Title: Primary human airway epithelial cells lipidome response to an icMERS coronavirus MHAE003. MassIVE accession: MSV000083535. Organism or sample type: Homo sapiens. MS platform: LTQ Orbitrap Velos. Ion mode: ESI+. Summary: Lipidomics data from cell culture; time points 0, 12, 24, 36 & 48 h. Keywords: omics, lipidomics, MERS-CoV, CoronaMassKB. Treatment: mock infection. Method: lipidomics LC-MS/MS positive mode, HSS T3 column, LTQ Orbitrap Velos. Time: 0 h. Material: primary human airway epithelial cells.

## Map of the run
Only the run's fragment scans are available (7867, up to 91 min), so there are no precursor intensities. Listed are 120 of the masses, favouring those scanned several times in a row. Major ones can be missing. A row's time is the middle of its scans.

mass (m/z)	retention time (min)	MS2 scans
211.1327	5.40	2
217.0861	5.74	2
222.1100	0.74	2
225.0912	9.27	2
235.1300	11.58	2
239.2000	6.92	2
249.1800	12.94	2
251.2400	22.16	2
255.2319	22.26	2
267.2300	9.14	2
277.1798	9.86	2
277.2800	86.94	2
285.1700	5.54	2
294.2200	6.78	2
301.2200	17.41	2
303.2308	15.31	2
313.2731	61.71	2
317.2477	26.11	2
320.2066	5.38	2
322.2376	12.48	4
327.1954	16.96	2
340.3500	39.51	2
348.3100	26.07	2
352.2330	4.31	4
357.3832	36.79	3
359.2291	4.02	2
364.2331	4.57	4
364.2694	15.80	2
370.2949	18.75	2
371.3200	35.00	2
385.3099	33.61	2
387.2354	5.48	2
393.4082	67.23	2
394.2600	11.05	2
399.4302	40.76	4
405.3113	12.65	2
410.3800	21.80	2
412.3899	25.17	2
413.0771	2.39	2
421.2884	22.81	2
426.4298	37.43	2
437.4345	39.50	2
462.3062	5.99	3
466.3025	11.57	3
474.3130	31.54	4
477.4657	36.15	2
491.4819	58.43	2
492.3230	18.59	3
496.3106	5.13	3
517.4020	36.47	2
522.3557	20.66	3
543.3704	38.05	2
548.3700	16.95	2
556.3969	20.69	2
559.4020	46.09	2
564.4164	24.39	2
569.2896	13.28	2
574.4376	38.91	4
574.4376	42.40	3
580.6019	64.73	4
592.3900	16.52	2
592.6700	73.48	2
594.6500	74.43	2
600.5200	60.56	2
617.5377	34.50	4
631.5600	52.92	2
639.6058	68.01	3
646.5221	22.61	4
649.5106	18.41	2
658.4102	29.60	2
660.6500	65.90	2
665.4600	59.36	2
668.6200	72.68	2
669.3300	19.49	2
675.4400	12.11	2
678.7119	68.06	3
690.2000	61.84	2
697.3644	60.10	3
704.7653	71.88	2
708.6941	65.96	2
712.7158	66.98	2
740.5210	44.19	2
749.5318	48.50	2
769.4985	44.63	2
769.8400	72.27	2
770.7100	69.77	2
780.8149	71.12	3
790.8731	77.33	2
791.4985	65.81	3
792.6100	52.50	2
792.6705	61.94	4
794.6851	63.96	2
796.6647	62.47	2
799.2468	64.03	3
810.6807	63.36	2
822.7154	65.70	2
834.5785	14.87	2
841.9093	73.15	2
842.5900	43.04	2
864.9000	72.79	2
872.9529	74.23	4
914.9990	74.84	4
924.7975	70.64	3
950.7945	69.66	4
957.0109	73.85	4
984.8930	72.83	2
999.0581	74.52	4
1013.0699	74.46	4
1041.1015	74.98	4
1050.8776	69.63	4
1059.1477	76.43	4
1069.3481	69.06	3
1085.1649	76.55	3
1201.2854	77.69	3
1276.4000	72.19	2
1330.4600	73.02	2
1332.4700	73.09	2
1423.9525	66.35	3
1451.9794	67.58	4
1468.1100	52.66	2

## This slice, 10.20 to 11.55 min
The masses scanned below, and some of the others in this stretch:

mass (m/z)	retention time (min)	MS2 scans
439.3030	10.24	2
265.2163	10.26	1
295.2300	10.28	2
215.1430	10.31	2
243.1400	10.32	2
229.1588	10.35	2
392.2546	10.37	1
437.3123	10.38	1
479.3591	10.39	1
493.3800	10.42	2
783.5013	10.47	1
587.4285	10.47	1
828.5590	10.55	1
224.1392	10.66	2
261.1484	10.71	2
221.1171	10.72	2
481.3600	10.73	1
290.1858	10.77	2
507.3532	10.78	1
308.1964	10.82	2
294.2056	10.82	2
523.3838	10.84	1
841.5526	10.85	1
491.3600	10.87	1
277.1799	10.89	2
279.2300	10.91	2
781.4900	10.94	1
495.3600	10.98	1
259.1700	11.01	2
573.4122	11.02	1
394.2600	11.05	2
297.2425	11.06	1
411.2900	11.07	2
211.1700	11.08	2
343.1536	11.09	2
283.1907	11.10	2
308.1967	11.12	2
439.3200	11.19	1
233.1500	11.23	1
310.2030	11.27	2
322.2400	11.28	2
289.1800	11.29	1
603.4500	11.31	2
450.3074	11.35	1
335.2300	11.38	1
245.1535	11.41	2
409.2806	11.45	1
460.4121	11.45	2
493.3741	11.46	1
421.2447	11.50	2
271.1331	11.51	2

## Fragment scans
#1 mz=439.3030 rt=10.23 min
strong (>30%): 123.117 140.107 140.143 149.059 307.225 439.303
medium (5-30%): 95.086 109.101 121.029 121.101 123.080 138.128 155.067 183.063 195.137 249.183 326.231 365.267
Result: By mass alone: 140.143 C9H18N+, 138.128 C9H16N+, 123.117 C9H15+, 121.101 C9H13+, 109.101 C8H13+, 95.086 C7H11+.

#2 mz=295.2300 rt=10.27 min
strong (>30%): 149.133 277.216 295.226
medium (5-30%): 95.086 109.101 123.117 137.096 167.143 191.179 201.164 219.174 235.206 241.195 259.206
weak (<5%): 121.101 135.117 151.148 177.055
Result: By mass alone: 95.086 C7H11+.

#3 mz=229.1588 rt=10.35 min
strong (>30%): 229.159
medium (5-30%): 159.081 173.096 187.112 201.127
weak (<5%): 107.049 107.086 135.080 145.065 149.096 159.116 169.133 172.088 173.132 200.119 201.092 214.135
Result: The ion is C16H21O+. Confidence 0.99.
Assigned peaks: 107.086 C8H11+; 135.080 C9H11O+; 145.065 C10H9O+; 159.081 C11H11O+; 173.096 C12H13O+; 187.112 C13H15O+; 200.119 C14H16O+•; 201.127 C14H17O+; 229.159 C16H21O+ (precursor)

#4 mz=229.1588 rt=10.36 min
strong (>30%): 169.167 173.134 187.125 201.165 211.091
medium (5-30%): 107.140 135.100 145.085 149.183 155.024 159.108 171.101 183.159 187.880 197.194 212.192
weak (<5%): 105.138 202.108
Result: The ion is C16H21O+. This scan alone may not settle the call. Much of the strong signal is not assigned to this ion.

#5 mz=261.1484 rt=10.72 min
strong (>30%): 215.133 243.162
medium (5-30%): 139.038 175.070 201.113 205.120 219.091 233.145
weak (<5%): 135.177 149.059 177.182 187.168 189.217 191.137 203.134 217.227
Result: The ion is C16H21O3+. This scan alone may not settle the call. Much of the strong signal is not assigned to this ion.

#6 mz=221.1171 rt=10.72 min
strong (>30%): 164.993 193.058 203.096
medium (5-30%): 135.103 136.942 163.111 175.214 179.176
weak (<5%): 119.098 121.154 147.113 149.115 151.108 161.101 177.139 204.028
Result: The ion is C13H17O3+. This scan alone may not settle the call. Much of the strong signal is not assigned to this ion.

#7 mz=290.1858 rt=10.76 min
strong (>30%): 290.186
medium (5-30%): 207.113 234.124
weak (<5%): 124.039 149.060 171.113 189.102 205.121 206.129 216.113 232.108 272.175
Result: Likely formula C16H23N3O2 ([M+H]+, ion C16H24N3O2+). Confidence 0.77.
Assigned peaks: 124.039 C6H6NO2+; 149.060 C9H9O2+; 171.113 C8H15N2O2+; 189.102 C11H13N2O+; 206.129 C11H16N3O+; 207.113 C11H15N2O2+; 216.113 C12H14N3O+; 232.108 C12H14N3O2+; 234.124 C12H16N3O2+; 272.175 C16H22N3O+; 290.186 C16H24N3O2+ (precursor)

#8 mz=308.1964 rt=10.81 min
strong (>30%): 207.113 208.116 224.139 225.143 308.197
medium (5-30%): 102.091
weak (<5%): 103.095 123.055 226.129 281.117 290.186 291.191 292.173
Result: Likely formula C16H25N3O3 ([M+H]+, ion C16H26N3O3+). This scan alone may not settle the call. Confidence 0.71.
Assigned peaks: 102.091 C5H12NO+; 207.113 C11H15N2O2+; 224.139 C11H18N3O2+; 290.186 C16H24N3O2+; 308.197 C16H26N3O3+ (precursor)

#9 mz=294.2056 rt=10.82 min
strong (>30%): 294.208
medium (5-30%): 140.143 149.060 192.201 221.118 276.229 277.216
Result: Ion formula probably C17H28NO3+. Confidence 0.66.
Assigned peaks: 140.143 C9H18N+; 149.060 C9H9O2+; 221.118 C13H17O3+; 294.208 C17H28NO3+ (precursor)

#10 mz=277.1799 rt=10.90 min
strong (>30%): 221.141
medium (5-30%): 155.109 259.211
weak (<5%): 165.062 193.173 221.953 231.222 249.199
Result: The ion is C17H25O3+. This scan alone may not settle the call. Much of the strong signal is not assigned to this ion.

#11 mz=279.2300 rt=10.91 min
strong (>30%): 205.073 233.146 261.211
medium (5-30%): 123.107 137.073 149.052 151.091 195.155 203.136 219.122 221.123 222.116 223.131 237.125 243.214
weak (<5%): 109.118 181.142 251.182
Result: The ion is C18H31O2+. This scan alone may not settle the call. Much of the strong signal is not assigned to this ion.

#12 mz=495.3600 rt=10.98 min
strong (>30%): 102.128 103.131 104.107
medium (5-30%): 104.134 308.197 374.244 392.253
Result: By mass alone: 104.107 C5H14NO+, 102.128 C6H16N+.

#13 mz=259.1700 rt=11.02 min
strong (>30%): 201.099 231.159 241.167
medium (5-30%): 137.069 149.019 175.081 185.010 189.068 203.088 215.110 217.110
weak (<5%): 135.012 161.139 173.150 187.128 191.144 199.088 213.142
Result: The ion is C17H23O2+. This scan alone may not settle the call. Much of the strong signal is not assigned to this ion.

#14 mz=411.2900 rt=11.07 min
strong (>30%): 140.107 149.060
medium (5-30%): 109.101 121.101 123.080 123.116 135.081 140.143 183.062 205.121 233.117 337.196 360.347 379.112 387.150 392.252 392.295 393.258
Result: By mass alone: 140.143 C9H18N+, 135.081 C9H11O+, 123.116 C9H15+, 121.101 C9H13+, 109.101 C8H13+.

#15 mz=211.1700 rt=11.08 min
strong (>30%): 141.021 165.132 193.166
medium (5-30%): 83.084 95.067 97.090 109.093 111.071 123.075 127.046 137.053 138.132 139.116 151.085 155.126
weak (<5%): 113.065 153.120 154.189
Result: Ion formula probably C13H23O2+. This scan alone may not settle the call. Much of the strong signal is not assigned to this ion.

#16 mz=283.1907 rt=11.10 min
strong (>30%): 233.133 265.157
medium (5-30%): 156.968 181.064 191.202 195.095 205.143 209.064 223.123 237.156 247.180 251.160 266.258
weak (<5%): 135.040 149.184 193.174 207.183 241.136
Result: Ion formula probably C16H27O4+. This scan alone may not settle the call. Much of the strong signal is not assigned to this ion.

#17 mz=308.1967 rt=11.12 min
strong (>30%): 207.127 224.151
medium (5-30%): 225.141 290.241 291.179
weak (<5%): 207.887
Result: The ion is C16H26N3O3+. This scan alone may not settle the call.

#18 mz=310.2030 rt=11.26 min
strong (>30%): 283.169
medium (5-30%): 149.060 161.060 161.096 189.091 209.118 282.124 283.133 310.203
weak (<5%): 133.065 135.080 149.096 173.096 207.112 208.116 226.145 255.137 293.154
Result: Reads as calcium adduct ion (CaC14H30N4O+). Confidence 0.55.

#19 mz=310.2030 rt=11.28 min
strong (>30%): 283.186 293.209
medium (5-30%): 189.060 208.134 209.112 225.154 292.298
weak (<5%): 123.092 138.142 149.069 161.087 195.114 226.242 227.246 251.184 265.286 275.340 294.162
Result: Ion formula probably C17H28NO4+. This scan alone may not settle the call. Much of the strong signal is not assigned to this ion.

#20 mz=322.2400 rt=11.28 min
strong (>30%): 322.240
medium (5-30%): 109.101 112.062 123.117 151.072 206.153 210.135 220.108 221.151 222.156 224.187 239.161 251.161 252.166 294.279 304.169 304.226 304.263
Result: By mass alone: 123.117 C9H15+, 109.101 C8H13+.

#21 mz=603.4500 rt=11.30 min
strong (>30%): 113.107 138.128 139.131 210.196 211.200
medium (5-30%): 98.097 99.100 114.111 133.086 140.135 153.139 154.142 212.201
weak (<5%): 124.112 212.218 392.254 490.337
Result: By mass alone: 153.139 C9H17N2+, 138.128 C9H16N+, 113.107 C6H13N2+, 98.097 C6H12N+.

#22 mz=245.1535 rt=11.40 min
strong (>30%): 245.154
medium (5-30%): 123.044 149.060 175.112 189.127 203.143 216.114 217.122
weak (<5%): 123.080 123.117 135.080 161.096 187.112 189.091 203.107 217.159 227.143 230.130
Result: The ion is C16H21O2+. Confidence 0.93.
Assigned peaks: 123.044 C7H7O2+; 123.080 C8H11O+; 123.117 C9H15+; 135.080 C9H11O+; 149.060 C9H9O2+; 161.096 C11H13O+; 175.112 C12H15O+; 187.112 C13H15O+; 189.091 C12H13O2+; 189.127 C13H17O+; 203.107 C13H15O2+; 203.143 C14H19O+; 216.114 C14H16O2+•; 217.122 C14H17O2+; 217.159 C15H21O+; 227.143 C16H19O+; 230.130 C15H18O2+•; 245.154 C16H21O2+ (precursor)

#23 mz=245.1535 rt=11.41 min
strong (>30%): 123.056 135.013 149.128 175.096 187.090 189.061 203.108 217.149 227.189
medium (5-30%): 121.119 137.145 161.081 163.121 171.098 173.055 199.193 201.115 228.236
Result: The ion is C16H21O2+. This scan alone may not settle the call. Much of the strong signal is not assigned to this ion.

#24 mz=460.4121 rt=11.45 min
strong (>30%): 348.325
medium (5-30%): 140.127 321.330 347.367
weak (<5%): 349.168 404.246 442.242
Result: Ranked ion formulas (unconfirmed): C30H54NO2+ 0.31.

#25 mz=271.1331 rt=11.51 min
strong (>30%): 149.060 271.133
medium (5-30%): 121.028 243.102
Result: [M+H]+ of C17H18O3, probably bis(4-ethoxyphenyl)methanone, CCOc1ccc(C(=O)c2ccc(OCC)cc2)cc1. Confidence 0.75.
Assigned peaks: 121.028 C7H5O2+; 149.060 C9H9O2+ (piece *C(=O)c1ccc(OCC)cc1); 243.102 C15H15O3+; 271.133 C17H19O3+ (precursor)
Chance of each structure for C17H18O3 [M+H]+: bis(4-ethoxyphenyl)methanone, CCOc1ccc(C(=O)c2ccc(OCC)cc2)cc1: 75%; bis(3-ethyl-4-hydroxyphenyl)methanone, CCc1cc(C(=O)c2ccc(O)c(CC)c2)ccc1O: 3%; something else: 22%

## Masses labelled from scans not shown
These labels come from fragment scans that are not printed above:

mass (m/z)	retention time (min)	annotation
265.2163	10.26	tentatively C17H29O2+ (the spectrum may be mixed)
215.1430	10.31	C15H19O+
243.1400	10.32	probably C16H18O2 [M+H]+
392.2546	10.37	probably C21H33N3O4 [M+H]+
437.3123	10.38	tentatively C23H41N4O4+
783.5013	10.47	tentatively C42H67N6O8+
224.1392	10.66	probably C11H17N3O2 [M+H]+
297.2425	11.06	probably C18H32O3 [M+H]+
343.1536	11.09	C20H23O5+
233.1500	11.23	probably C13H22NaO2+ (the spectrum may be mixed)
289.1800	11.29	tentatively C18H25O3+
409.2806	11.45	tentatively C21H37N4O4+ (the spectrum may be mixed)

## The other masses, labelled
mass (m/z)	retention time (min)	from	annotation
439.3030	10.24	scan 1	no label
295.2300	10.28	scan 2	no label
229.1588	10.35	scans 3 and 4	C16H21O+
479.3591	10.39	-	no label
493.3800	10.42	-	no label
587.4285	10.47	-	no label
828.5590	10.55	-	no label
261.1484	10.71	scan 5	probably C16H21O3+ (the spectrum may be mixed)
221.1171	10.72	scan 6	probably C13H17O3+ (the spectrum may be mixed)
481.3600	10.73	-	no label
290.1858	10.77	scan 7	probably C16H23N3O2 [M+H]+
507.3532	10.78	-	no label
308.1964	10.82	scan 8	probably C16H25N3O3 [M+H]+
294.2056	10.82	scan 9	tentatively C17H28NO3+
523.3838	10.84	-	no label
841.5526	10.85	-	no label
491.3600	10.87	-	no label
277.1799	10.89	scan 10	probably C17H25O3+ (the spectrum may be mixed)
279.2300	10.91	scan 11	probably C18H31O2+ (the spectrum may be mixed)
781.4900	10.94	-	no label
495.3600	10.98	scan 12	no label
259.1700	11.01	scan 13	probably C17H23O2+ (the spectrum may be mixed)
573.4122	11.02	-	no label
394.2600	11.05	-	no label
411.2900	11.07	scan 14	no label
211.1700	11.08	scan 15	tentatively C13H23O2+ (the spectrum may be mixed)
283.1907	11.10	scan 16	tentatively C16H27O4+ (the spectrum may be mixed)
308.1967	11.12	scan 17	probably C16H26N3O3+
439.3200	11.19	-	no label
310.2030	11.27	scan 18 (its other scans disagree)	probably a calcium adduct ion
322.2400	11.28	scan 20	no label
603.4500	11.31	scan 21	no label
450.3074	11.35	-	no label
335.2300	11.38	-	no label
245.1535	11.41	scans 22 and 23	C16H21O2+
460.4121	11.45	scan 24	no label
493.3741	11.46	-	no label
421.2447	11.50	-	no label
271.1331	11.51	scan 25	likely bis(4-ethoxyphenyl)methanone, C17H18O3 [M+H]+